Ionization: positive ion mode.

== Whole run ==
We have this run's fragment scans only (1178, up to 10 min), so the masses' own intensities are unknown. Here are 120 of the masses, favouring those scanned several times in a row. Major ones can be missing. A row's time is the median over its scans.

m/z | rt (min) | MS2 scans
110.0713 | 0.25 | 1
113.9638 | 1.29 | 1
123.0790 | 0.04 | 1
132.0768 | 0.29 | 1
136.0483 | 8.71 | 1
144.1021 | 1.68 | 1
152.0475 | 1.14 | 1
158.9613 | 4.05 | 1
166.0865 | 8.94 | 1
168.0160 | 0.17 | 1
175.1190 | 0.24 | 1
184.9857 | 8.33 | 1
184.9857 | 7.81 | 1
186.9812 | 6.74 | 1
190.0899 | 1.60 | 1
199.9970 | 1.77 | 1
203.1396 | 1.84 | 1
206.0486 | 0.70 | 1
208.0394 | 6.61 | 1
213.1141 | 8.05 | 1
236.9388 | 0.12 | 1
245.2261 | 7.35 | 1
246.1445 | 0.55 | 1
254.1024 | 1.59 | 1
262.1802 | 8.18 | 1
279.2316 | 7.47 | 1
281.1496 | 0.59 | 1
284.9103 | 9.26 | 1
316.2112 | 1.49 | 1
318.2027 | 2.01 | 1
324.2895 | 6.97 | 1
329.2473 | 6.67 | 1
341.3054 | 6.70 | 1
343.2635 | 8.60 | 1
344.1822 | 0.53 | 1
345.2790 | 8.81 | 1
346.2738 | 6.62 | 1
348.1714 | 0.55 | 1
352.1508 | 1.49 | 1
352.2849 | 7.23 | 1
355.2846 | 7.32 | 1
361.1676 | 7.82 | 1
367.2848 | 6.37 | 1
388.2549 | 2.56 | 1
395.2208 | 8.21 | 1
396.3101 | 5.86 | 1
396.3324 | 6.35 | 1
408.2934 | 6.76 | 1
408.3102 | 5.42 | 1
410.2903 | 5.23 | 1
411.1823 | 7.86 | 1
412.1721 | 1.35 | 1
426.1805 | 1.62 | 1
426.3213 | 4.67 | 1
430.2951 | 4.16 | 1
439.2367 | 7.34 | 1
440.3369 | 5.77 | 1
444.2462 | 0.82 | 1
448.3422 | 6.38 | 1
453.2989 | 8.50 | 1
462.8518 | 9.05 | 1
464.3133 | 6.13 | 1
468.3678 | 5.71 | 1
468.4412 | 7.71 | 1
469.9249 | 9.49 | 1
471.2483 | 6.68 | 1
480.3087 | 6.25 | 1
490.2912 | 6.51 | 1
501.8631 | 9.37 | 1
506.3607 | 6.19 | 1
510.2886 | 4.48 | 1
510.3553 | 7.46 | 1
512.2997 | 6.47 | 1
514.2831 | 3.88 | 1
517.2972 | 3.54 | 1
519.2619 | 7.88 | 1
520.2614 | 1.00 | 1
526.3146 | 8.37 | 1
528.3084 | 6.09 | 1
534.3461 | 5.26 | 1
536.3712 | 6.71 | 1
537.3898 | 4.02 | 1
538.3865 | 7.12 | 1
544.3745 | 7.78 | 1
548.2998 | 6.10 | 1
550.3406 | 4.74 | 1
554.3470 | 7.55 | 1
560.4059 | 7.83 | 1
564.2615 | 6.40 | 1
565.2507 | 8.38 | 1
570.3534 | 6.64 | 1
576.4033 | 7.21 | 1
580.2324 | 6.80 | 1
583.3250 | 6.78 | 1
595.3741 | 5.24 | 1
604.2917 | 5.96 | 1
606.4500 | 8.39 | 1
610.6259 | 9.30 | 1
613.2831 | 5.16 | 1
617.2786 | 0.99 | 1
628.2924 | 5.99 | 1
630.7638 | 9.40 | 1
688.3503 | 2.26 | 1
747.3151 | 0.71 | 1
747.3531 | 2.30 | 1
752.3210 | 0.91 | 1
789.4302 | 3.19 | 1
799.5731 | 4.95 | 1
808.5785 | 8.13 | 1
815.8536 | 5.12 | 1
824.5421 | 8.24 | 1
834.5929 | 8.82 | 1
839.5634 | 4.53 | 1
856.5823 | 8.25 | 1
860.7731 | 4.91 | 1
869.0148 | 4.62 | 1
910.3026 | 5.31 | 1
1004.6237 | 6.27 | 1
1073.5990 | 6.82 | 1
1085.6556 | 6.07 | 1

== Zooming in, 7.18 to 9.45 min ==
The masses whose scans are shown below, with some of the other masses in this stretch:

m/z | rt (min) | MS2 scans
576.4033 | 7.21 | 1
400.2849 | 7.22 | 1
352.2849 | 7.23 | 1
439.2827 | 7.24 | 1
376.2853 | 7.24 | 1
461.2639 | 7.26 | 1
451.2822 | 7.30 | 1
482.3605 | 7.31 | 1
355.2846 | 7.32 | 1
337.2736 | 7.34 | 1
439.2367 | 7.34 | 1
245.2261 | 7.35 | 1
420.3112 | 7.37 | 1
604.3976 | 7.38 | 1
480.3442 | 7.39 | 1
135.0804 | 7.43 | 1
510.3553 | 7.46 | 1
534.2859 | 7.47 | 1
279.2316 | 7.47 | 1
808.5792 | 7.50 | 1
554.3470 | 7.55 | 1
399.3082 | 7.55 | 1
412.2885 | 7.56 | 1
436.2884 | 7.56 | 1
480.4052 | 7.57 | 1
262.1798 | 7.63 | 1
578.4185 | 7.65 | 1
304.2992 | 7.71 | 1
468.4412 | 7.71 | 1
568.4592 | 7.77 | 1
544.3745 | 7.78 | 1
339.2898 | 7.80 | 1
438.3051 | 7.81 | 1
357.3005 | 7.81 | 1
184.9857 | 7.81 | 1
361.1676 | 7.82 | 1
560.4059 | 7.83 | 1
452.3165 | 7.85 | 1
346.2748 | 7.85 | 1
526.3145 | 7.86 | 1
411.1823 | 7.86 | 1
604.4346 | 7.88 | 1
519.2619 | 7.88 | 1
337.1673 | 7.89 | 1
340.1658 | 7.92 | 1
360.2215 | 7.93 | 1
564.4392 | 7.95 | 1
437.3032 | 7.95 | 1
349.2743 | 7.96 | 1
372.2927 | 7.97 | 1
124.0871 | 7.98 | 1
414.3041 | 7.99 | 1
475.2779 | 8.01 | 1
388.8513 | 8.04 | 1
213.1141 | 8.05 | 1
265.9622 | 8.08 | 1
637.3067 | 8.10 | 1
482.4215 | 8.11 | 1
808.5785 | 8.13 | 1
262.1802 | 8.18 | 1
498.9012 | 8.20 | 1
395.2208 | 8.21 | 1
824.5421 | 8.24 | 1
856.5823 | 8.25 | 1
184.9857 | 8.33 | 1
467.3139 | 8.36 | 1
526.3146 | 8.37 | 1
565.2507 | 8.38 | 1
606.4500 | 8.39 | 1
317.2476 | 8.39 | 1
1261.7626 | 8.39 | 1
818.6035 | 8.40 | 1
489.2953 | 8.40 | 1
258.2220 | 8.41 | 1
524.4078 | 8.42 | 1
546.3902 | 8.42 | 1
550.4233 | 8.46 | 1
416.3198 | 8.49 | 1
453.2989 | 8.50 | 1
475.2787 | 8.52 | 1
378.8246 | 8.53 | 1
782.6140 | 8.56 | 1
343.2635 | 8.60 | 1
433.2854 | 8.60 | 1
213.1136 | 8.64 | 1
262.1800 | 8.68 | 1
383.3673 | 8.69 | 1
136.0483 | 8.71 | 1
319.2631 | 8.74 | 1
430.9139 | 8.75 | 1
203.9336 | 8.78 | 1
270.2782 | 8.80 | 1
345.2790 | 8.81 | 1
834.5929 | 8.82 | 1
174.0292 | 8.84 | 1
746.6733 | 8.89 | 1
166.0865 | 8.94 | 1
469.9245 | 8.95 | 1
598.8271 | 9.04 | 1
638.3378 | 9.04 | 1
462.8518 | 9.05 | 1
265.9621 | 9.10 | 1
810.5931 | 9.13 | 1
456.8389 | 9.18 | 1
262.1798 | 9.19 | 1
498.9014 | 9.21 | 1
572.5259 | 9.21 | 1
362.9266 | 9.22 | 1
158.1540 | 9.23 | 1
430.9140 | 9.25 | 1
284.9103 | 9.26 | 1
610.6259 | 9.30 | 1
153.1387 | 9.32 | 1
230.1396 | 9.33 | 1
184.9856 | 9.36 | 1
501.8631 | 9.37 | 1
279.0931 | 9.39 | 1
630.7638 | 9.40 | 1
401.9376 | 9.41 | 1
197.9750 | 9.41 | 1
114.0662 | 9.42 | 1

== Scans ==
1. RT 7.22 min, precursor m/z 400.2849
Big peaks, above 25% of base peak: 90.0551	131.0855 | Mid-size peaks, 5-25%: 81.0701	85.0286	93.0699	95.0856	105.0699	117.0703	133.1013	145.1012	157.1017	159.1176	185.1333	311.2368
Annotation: Ion formula C25H38NO3+; adduct and structure open.
Peak assignments:
  81.0701 C6H9+
  85.0286 C4H5O2+
  90.0551 C3H8NO2+
  93.0699 C7H9+
  95.0856 C7H11+
  105.0699 C8H9+
  117.0703 C9H9+
  131.0855 C10H11+
  133.1013 C10H13+
  145.1012 C11H13+
  157.1017 C12H13+
  159.1176 C12H15+
  185.1333 C14H17+
  311.2368 C22H31O+

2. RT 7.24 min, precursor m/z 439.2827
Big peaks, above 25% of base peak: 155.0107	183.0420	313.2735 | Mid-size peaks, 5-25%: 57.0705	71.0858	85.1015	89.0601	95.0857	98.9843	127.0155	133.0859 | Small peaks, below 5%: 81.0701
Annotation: C21H44O7P+; most likely C21H43O7P as [M+H]+. No structure assigned. Likely class: Glycerophospholipids.
Peak assignments:
  57.0705 C4H9+
  71.0858 C5H11+
  81.0701 C6H9+
  85.1015 C6H13+
  89.0601 C4H9O2+
  95.0857 C7H11+
  98.9843 H4O4P+
  127.0155 C2H8O4P+
  133.0859 C6H13O3+
  155.0107 C3H8O5P+
  183.0420 C5H12O5P+
  313.2735 C19H37O3+
Possible structures for C21H43O7P [M+H]+ (probability):
  CCCCCCCCCCCCCCCC(=O)OCC(O)COP(=O)(O)OCC 0.48
  CCCCCCCCCCCCCCCC(=O)OCC(O)COP(=O)(OC)OC 0.10
  not listed 0.42

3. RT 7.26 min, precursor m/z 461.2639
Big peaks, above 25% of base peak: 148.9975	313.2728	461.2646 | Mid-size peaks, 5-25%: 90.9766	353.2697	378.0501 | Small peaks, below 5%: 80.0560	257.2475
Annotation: Elutes with scan 2, and together they fit one molecule, C21H43O7P, as [M+H]+ there and [M+Na]+ here. Tentatively CCCCCCCCCCCCCCCC(=O)OCC(O)COP(=O)(O)OCC or a related isomer (C21H43O7P, [M+Na]+).
Peak assignments:
  148.9975 C2H7NaO4P+
  257.2475 C16H33O2+
  313.2728 C19H37O3+
  353.2697 C21H37O4+
  461.2646 C21H43NaO7P+ (precursor)

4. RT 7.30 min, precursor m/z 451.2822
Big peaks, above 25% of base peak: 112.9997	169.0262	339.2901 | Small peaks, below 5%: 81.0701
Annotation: C22H44O7P+; most likely C22H43O7P as [M+H]+. No structure assigned.
Peak assignments:
  81.0701 C6H9+
  112.9997 CH6O4P+
  169.0262 C4H10O5P+
  339.2901 C21H39O3+
Possible structures for C22H43O7P [M+H]+ (probability):
  CCCCCCCCC=CCCCCCCCC(=O)OCC(O)COP(=O)(O)OC 0.50
  CCCCCCCCC=CCCCCCCCC(=O)OC(CO)COP(=O)(O)OC 0.07
  not listed 0.43

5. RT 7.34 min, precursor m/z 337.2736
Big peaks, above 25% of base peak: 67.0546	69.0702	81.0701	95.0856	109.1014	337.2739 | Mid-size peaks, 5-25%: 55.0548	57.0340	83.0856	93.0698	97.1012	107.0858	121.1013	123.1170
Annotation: Ion formula C21H37O3+; adduct and structure open.
Peak assignments:
  55.0548 C4H7+
  57.0340 C3H5O+
  67.0546 C5H7+
  69.0702 C5H9+
  81.0701 C6H9+
  83.0856 C6H11+
  93.0698 C7H9+
  95.0856 C7H11+
  97.1012 C7H13+
  107.0858 C8H11+
  109.1014 C8H13+
  121.1013 C9H13+
  123.1170 C9H15+
  337.2739 C21H37O3+ (precursor)

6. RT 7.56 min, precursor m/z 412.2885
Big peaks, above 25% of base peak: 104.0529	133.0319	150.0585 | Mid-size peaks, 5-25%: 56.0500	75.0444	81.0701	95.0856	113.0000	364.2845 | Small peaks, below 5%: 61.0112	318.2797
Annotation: C23H41NO3S, seen as [M+H]+: FA 18:2 amide of methionine.
Peak assignments:
  56.0500 C3H6N+
  61.0112 C2H5S+
  81.0701 C6H9+
  95.0856 C7H11+
  104.0529 C4H10NS+
  133.0319 C5H9O2S+
  150.0585 C5H12NO2S+
  318.2797 C21H36NO+
  364.2845 C22H38NO3+

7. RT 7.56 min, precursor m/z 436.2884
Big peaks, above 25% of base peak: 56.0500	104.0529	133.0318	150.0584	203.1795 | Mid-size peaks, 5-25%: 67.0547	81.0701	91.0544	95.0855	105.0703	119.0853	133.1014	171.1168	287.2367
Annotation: C25H42NO3S+; most likely C25H41NO3S as [M+H]+. No structure assigned.
Peak assignments:
  56.0500 C3H6N+
  67.0547 C5H7+
  81.0701 C6H9+
  91.0544 C7H7+
  95.0855 C7H11+
  104.0529 C4H10NS+
  105.0703 C8H9+
  119.0853 C9H11+
  133.0318 C5H9O2S+
  133.1014 C10H13+
  150.0584 C5H12NO2S+
  171.1168 C13H15+
  203.1795 C15H23+
  287.2367 C20H31O+

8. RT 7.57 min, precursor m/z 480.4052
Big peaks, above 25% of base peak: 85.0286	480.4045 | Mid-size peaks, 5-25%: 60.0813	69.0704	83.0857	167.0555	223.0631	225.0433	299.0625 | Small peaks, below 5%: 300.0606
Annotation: Tentative composition C29H54NO4+.
Peak assignments:
  60.0813 C3H10N+
  69.0704 C5H9+
  83.0857 C6H11+
  85.0286 C4H5O2+
  480.4045 C29H54NO4+ (precursor)

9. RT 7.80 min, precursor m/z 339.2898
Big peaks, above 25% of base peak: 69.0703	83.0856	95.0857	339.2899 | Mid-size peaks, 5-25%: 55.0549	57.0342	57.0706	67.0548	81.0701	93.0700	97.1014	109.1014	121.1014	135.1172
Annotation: Ion formula C21H39O3+; adduct and structure open.
Peak assignments:
  55.0549 C4H7+
  57.0342 C3H5O+
  57.0706 C4H9+
  67.0548 C5H7+
  69.0703 C5H9+
  81.0701 C6H9+
  83.0856 C6H11+
  93.0700 C7H9+
  95.0857 C7H11+
  97.1014 C7H13+
  109.1014 C8H13+
  121.1014 C9H13+
  135.1172 C10H15+
  339.2899 C21H39O3+ (precursor)

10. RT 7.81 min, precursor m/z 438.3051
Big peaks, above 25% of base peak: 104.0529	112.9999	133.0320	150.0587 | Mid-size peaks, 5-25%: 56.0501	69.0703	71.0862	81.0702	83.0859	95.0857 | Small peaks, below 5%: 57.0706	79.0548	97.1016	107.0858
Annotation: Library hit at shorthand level: FA 20:3 amide of methionine | C25H43NO3S | [M+H]+.
Peak assignments:
  56.0501 C3H6N+
  57.0706 C4H9+
  69.0703 C5H9+
  71.0862 C5H11+
  79.0548 C6H7+
  81.0702 C6H9+
  83.0859 C6H11+
  95.0857 C7H11+
  97.1016 C7H13+
  104.0529 C4H10NS+
  107.0858 C8H11+
  133.0320 C5H9O2S+
  150.0587 C5H12NO2S+

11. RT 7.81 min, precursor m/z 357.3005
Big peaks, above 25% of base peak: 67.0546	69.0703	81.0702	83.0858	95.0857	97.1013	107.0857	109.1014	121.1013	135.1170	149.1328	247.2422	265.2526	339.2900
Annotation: [M+H]+ of MG 18:1, C21H40O4; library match, given at the level the spectrum supports.
Peak assignments:
  67.0546 C5H7+
  69.0703 C5H9+
  81.0702 C6H9+
  83.0858 C6H11+
  95.0857 C7H11+
  97.1013 C7H13+
  107.0857 C8H11+
  109.1014 C8H13+
  121.1013 C9H13+
  135.1170 C10H15+
  149.1328 C11H17+
  247.2422 C18H31+
  265.2526 C18H33O+
  339.2900 C21H39O3+

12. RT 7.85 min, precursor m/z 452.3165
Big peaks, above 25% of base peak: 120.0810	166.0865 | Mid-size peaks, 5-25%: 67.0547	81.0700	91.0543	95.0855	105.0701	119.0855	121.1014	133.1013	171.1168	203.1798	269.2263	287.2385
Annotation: C29H42NO3+; most likely C29H41NO3 as [M+H]+. No structure assigned.
Peak assignments:
  67.0547 C5H7+
  81.0700 C6H9+
  91.0543 C7H7+
  95.0855 C7H11+
  105.0701 C8H9+
  119.0855 C9H11+
  120.0810 C8H10N+
  121.1014 C9H13+
  133.1013 C10H13+
  166.0865 C9H12NO2+
  171.1168 C13H15+
  203.1798 C15H23+
  269.2263 C20H29+
  287.2385 C20H31O+

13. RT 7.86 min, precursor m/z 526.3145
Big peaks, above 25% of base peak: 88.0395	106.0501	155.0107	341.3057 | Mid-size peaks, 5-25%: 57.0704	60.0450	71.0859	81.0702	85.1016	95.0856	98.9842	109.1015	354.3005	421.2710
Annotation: Tentative: LPS 18:0 (C24H48NO9P, [M+H]+).
Peak assignments:
  95.0856 C7H11+
  98.9842 H4O4P+
  106.0501 C3H8NO3+
  109.1015 C8H13+
  155.0107 C3H8O5P+
  341.3057 C21H41O3+
  354.3005 C21H40NO3+
  421.2710 C21H42O6P+

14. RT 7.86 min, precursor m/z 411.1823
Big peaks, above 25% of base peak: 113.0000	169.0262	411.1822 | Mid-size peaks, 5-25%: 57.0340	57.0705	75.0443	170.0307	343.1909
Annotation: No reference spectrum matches. Formula: undetermined. By mass alone: 75.0443 C3H7O2+, 57.0705 C4H9+, 57.0340 C3H5O+.

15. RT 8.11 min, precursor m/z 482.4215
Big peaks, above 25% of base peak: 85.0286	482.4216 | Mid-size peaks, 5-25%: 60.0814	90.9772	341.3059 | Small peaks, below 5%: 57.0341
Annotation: Ion formula C29H56NO4+; adduct and structure open. Likely class: Fatty Acyls.
Peak assignments:
  57.0341 C3H5O+
  60.0814 C3H10N+
  85.0286 C4H5O2+
  341.3059 C21H41O3+
  482.4216 C29H56NO4+ (precursor)

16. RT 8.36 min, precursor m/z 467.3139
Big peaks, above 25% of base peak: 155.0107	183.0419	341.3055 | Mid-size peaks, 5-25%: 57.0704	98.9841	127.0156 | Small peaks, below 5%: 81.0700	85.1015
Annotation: C23H48O7P+; most likely C23H47O7P as [M+H]+. No structure assigned.
Peak assignments:
  57.0704 C4H9+
  81.0700 C6H9+
  85.1015 C6H13+
  98.9841 H4O4P+
  127.0156 C2H8O4P+
  155.0107 C3H8O5P+
  183.0419 C5H12O5P+
  341.3055 C21H41O3+
Possible structures for C23H47O7P [M+H]+ (probability):
  CCCCCCCCCCCCCCCCCC(=O)OCC(O)COP(=O)(O)OCC (in silico) 0.20
  not listed 0.80

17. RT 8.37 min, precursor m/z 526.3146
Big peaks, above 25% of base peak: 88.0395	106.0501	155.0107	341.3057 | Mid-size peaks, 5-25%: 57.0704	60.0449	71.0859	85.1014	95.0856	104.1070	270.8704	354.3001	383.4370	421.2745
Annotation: A weak lead: LPS 18:0, C24H48NO9P, [M+H]+.
Peak assignments:
  57.0704 C4H9+
  60.0449 C2H6NO+
  71.0859 C5H11+
  85.1014 C6H13+
  88.0395 C3H6NO2+
  95.0856 C7H11+
  104.1070 C5H14NO+
  106.0501 C3H8NO3+
  155.0107 C3H8O5P+
  341.3057 C21H41O3+
  354.3001 C21H40NO3+

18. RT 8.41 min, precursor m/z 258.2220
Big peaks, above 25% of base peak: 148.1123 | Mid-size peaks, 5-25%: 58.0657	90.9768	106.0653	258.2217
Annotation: Ion formula C18H28N+; adduct and structure open.
Peak assignments:
  58.0657 C3H8N+
  106.0653 C7H8N+
  148.1123 C10H14N+
  258.2217 C18H28N+ (precursor)

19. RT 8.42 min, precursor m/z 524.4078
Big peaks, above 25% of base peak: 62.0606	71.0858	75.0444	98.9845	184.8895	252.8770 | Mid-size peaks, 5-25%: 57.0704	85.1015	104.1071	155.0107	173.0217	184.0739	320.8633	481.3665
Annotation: Ion formula C27H59NO6P+; adduct and structure open.
Peak assignments:
  57.0704 C4H9+
  62.0606 C2H8NO+
  71.0858 C5H11+
  75.0444 C3H7O2+
  85.1015 C6H13+
  98.9845 H4O4P+
  104.1071 C5H14NO+
  155.0107 C3H8O5P+
  173.0217 C3H10O6P+
  184.0739 C5H15NO4P+
  481.3665 C25H54O6P+

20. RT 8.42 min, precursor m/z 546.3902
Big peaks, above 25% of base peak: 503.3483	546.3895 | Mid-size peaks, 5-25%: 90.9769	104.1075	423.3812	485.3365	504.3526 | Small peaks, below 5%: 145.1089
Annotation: Likely the lipid LPE O-22:0 (C27H58NO6P, [M+Na]+).
Peak assignments:
  104.1075 C5H14NO+
  423.3812 C25H52NaO3+
  485.3365 C25H51NaO5P+
  503.3483 C25H53NaO6P+
  546.3895 C27H58NNaO6P+ (precursor)

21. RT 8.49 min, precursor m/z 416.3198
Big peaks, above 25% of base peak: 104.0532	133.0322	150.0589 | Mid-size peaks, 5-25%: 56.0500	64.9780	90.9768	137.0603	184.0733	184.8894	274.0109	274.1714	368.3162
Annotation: [M+H]+ of C23H45NO3S; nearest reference CCCCCCCCCCCCCCCCCC(=O)NC(CCSC)C(=O)O, or a close isomer. Chain, branch and double-bond positions are not determined.
Peak assignments:
  56.0500 C3H6N+
  104.0532 C4H10NS+
  133.0322 C5H9O2S+
  150.0589 C5H12NO2S+
  368.3162 C22H42NO3+

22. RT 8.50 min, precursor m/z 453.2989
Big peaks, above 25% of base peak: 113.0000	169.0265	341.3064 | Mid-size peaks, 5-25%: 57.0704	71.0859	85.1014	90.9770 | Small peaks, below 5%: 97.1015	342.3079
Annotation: Tentatively CCCCCCCCCCCCCCCCCC(=O)OCC(O)COP(=O)(O)OC or a related isomer (C22H45O7P, [M+H]+).
Peak assignments:
  57.0704 C4H9+
  71.0859 C5H11+
  85.1014 C6H13+
  97.1015 C7H13+
  113.0000 CH6O4P+
  169.0265 C4H10O5P+
  341.3064 C21H41O3+

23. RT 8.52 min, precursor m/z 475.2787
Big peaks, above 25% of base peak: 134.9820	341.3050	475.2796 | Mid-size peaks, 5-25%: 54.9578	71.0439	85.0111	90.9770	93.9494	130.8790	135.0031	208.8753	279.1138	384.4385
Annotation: C22H45NaO7P+; most likely C22H45O7P as [M+Na]+. No structure assigned.

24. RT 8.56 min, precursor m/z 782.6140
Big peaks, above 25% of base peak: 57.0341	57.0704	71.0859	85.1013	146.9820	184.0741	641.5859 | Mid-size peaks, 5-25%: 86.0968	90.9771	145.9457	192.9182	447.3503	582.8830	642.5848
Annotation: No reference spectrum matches. Formula: undetermined. By mass alone: 86.0968 C5H12N+, 85.1013 C6H13+, 71.0859 C5H11+, 57.0704 C4H9+, 57.0341 C3H5O+.

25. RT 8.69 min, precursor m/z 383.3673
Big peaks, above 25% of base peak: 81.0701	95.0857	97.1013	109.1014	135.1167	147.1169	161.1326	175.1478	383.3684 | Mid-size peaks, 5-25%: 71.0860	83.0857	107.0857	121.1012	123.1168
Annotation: Ion formula C28H47+; adduct and structure open. Likely class: Steroids and steroid derivatives.
Peak assignments:
  71.0860 C5H11+
  81.0701 C6H9+
  83.0857 C6H11+
  95.0857 C7H11+
  97.1013 C7H13+
  107.0857 C8H11+
  109.1014 C8H13+
  121.1012 C9H13+
  123.1168 C9H15+
  135.1167 C10H15+
  147.1169 C11H15+
  161.1326 C12H17+
  175.1478 C13H19+
  383.3684 C28H47+ (precursor)
Possible structures (probability):
  Campesterol, CC(C)C(C)CCC(C)C1CCC2C3CC=C4CC(O)CCC4(C)C3CCC12C as [M+H-H2O]+ 0.26
  6alpha-hydroxycampestanol, CC(C)C(C)CCC(C)C1CCC2C3CC(O)C4CC(O)CCC4(C)C3CCC12C as [M+H-2H2O]+ 0.04
  not listed 0.70

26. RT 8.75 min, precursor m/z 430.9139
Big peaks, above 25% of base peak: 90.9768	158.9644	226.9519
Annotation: Reads as salt cluster ion.

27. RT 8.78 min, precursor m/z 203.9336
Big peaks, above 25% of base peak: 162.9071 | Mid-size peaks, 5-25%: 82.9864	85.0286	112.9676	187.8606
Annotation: Reads as inorganic or metal-containing ion.

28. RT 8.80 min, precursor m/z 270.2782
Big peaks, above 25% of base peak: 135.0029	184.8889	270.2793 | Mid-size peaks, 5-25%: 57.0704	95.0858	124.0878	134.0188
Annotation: Tentative composition C17H36NO+. A better scan would help confirm this. Much of the strong signal is not assigned to this ion.

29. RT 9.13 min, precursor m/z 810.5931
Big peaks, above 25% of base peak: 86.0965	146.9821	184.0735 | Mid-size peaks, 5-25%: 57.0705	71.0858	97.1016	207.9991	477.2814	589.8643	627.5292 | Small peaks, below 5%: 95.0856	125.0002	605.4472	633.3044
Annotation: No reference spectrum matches. Formula: undetermined. By mass alone: 97.1016 C7H13+, 86.0965 C5H12N+, 71.0858 C5H11+, 57.0705 C4H9+.

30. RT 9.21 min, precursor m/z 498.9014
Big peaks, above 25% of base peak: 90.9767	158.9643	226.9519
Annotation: Reads as salt cluster ion.

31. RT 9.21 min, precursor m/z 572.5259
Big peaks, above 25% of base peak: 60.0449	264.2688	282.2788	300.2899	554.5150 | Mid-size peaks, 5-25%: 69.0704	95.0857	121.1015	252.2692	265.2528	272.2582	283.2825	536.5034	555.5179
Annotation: C34H70NO5+; most likely C34H69NO5 as [M+H]+. No structure assigned.
Peak assignments:
  60.0449 C2H6NO+
  69.0704 C5H9+
  95.0857 C7H11+
  121.1015 C9H13+
  252.2692 C17H34N+
  264.2688 C18H34N+
  265.2528 C18H33O+
  272.2582 C16H34NO2+
  282.2788 C18H36NO+
  300.2899 C18H38NO2+
  536.5034 C34H66NO3+
  554.5150 C34H68NO4+

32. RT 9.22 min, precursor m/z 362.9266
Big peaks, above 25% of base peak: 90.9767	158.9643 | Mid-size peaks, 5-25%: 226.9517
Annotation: Reads as salt cluster ion.

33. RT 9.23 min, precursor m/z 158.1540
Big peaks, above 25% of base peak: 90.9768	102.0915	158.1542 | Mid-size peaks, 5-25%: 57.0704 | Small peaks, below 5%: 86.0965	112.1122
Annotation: C9H20NO+; most likely C9H19NO as [M+H]+. No structure assigned.

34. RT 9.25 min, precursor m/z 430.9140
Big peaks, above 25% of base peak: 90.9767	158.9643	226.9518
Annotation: Reads as salt cluster ion.

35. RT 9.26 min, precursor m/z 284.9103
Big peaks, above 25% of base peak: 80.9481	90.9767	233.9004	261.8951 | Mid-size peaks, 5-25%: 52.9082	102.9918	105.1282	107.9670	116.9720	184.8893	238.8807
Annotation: Reads as inorganic or metal-containing ion.

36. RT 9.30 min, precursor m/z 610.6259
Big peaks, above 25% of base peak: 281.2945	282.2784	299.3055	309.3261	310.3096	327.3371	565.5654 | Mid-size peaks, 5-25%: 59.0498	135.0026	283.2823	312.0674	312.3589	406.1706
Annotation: Tentative composition C38H80N3O2+. Another ion of the same compound would help confirm this.
Peak assignments:
  59.0498 C3H7O+
  281.2945 C18H37N2+
  282.2784 C18H36NO+
  299.3055 C18H39N2O+
  309.3261 C20H41N2+
  310.3096 C20H40NO+
  327.3371 C20H43N2O+
  565.5654 C36H73N2O2+

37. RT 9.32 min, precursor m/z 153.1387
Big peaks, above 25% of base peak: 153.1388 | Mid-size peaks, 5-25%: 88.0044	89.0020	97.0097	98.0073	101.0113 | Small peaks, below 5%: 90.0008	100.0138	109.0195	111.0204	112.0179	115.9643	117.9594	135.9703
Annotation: Tentative composition C9H17N2+. A better scan would help confirm this.

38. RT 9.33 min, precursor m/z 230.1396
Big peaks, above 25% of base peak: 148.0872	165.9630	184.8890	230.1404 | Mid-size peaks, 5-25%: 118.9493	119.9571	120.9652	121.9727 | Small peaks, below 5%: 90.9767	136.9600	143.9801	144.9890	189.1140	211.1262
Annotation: Tentative composition C12H16N5+. The call may need more than this one scan.

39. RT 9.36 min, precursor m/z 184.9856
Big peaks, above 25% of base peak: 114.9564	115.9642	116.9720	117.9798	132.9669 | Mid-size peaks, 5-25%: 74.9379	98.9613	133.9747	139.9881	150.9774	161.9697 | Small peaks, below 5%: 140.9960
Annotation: Reads as inorganic or metal-containing ion.

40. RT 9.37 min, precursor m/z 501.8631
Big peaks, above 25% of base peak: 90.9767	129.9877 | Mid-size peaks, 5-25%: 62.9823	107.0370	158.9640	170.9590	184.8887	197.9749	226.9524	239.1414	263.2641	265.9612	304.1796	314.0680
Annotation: Reads as inorganic or metal-containing ion.

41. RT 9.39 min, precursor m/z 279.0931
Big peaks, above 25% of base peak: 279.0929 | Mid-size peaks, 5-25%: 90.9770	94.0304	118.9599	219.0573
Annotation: Ion formula C18H16OP+; adduct and structure open. A better scan would help confirm this.

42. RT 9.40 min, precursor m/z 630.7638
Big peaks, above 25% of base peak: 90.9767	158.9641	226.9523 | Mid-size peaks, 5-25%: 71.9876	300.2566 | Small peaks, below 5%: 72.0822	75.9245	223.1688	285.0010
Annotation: Reads as inorganic or metal-containing ion.

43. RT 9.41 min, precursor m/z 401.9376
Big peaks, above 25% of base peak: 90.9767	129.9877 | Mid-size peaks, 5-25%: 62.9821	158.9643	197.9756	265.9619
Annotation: Reads as inorganic or metal-containing ion.

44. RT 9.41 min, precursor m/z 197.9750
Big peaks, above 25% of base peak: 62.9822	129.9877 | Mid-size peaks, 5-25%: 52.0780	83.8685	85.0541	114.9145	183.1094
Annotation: Reads as inorganic or metal-containing ion. A better scan would help confirm this.

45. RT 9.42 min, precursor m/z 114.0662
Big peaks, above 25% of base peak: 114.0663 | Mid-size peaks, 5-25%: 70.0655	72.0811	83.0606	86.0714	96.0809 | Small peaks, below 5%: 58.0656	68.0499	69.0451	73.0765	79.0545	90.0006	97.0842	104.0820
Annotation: Tentative composition C4H8N3O+.

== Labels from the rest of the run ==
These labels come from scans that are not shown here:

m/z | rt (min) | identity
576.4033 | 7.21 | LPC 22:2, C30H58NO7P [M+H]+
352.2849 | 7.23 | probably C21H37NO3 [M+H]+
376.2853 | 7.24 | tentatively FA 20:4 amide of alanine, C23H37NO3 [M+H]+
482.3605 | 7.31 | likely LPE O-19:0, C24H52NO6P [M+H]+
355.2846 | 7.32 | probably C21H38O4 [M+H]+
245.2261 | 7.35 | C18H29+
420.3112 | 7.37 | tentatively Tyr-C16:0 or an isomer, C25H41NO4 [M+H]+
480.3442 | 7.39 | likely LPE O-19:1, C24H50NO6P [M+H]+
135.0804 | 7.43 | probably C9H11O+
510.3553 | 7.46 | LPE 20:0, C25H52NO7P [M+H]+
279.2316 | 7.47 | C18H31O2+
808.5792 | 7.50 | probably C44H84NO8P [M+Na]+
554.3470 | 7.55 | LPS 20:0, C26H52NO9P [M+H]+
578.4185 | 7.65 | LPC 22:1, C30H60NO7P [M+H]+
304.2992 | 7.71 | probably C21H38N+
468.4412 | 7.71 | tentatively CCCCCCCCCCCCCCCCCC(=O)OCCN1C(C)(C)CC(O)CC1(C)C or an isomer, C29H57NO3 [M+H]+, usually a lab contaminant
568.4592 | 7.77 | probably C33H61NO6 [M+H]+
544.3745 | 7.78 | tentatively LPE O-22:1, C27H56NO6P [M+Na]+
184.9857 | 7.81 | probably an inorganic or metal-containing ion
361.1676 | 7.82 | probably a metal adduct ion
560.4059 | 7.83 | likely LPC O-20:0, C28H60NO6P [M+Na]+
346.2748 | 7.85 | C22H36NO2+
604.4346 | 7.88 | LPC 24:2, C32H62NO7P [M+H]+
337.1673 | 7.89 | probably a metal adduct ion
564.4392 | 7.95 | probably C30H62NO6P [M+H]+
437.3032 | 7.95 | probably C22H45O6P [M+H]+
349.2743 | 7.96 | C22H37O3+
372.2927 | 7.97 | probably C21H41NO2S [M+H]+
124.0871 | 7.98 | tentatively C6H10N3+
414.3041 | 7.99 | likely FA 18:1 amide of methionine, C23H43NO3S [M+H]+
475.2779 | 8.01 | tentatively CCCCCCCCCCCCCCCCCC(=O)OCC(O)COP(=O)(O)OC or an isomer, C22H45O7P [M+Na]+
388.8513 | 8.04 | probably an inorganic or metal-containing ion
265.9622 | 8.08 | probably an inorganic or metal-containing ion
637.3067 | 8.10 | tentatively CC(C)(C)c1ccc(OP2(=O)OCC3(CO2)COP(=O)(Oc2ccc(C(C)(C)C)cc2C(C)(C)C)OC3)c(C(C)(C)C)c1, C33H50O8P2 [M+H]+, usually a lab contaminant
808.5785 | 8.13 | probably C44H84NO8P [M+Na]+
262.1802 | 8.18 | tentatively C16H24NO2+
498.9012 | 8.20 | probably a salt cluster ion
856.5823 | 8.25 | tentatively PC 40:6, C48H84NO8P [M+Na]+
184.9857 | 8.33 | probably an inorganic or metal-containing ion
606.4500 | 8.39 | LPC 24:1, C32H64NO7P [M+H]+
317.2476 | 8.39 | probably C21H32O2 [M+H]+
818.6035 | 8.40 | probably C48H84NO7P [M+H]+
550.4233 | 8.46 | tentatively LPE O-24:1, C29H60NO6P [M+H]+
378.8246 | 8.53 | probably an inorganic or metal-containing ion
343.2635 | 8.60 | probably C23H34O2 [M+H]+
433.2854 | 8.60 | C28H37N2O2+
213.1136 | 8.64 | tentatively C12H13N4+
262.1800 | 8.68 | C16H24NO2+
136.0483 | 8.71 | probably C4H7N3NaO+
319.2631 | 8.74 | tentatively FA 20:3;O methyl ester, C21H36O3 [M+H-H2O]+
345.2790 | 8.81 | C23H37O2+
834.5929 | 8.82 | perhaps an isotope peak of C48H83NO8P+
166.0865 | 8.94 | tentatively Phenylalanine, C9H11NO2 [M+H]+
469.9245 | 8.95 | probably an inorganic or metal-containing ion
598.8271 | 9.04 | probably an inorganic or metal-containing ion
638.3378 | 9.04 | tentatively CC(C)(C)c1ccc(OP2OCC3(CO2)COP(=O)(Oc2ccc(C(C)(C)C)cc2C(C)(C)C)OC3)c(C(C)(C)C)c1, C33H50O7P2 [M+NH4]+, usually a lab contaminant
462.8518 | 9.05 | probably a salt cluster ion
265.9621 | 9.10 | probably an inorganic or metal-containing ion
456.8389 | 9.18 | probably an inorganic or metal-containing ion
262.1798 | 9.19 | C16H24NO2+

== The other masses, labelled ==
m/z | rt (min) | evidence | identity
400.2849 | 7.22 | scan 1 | C25H38NO3+
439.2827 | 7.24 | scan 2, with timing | probably [M+H]+ of the molecule that gives 461.2639 (tentatively CCCCCCCCCCCCCCCC(=O)OCC(O)COP(=O)(O)OCC or an isomer)
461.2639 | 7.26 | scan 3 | tentatively CCCCCCCCCCCCCCCC(=O)OCC(O)COP(=O)(O)OCC or an isomer, C21H43O7P [M+Na]+
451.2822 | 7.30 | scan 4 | probably C22H43O7P [M+H]+
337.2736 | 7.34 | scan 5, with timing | probably [M+H-H2O]+ of the molecule that gives 355.2846 (C21H38O4)
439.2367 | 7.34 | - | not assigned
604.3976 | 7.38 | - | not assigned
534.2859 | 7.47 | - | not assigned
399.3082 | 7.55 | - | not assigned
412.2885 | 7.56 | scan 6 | putatively FA 18:2 amide of methionine, C23H41NO3S [M+H]+
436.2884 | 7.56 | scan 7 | probably C25H41NO3S [M+H]+
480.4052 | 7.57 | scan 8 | tentatively C29H54NO4+
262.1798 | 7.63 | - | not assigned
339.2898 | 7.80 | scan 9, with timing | probably [M+H-H2O]+ of the molecule that gives 357.3005 (putatively MG 18:1)
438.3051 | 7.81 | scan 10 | putatively FA 20:3 amide of methionine, C25H43NO3S [M+H]+
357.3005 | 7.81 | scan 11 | putatively MG 18:1, C21H40O4 [M+H]+
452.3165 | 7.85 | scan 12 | probably C29H41NO3 [M+H]+
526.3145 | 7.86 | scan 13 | tentatively LPS 18:0 or an isomer, C24H48NO9P [M+H]+
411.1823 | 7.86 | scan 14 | not assigned
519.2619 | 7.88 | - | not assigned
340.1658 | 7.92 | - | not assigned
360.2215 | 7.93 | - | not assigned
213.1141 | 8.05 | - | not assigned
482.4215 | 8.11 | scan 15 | C29H56NO4+
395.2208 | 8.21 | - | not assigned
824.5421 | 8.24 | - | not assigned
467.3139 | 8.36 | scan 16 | probably C23H47O7P [M+H]+
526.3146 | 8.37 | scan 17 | tentatively LPS 18:0, C24H48NO9P [M+H]+
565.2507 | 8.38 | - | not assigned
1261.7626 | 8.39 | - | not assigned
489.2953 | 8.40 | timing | probably [M+Na]+ of the molecule that gives 467.3139 (C23H47O7P)
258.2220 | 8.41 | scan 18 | C18H28N+
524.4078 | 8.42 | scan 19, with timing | probably [M+H]+ of the molecule that gives 546.3902 (likely LPE O-22:0)
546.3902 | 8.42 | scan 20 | likely LPE O-22:0, C27H58NO6P [M+Na]+
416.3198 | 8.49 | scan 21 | tentatively CCCCCCCCCCCCCCCCCC(=O)NC(CCSC)C(=O)O or an isomer, C23H45NO3S [M+H]+
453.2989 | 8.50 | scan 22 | tentatively CCCCCCCCCCCCCCCCCC(=O)OCC(O)COP(=O)(O)OC or an isomer, C22H45O7P [M+H]+
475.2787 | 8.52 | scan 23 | probably C22H45O7P [M+Na]+
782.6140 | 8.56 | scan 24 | not assigned
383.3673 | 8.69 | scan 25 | C28H47+
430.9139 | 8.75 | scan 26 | probably a salt cluster ion
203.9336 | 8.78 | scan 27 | probably an inorganic or metal-containing ion
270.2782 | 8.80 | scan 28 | tentatively C17H36NO+ (the spectrum may be mixed)
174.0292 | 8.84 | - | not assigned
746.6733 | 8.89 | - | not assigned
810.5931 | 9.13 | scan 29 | not assigned
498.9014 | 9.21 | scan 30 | probably a salt cluster ion
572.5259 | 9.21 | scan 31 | probably C34H69NO5 [M+H]+
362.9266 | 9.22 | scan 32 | probably a salt cluster ion
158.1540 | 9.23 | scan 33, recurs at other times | probably C9H19NO [M+H]+ (perhaps background, or a peak's tail)
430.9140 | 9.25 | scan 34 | probably a salt cluster ion
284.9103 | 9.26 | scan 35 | probably an inorganic or metal-containing ion
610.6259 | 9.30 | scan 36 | tentatively C38H80N3O2+
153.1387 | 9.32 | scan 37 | tentatively C9H17N2+
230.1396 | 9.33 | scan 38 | tentatively C12H16N5+
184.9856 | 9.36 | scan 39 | probably an inorganic or metal-containing ion
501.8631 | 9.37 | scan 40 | probably an inorganic or metal-containing ion
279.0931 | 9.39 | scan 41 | probably C18H16OP+
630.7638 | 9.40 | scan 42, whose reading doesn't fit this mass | not assigned
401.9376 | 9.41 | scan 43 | probably an inorganic or metal-containing ion
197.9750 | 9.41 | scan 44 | probably an inorganic or metal-containing ion
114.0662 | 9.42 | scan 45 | tentatively C4H8N3O+

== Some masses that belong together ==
- At 7.26 min, 2 masses probably come from one molecule, tentatively CCCCCCCCCCCCCCCC(=O)OCC(O)COP(=O)(O)OCC or an isomer (C21H43O7P): 461.2639 [M+Na]+ and 439.2827 [M+H]+.
- At 7.32 min, 2 masses probably come from one molecule, C21H38O4: 355.2846 [M+H]+ and 337.2736 [M+H-H2O]+.
- At 7.81 min, 2 masses probably come from one molecule, putatively MG 18:1 (C21H40O4): 357.3005 [M+H]+ and 339.2898 [M+H-H2O]+.
- At 8.36 min, 2 masses probably come from one molecule, C23H47O7P: 467.3139 [M+H]+ and 489.2953 [M+Na]+.
- At 8.42 min, 2 masses probably come from one molecule, likely LPE O-22:0 (C27H58NO6P): 546.3902 [M+Na]+ and 524.4078 [M+H]+.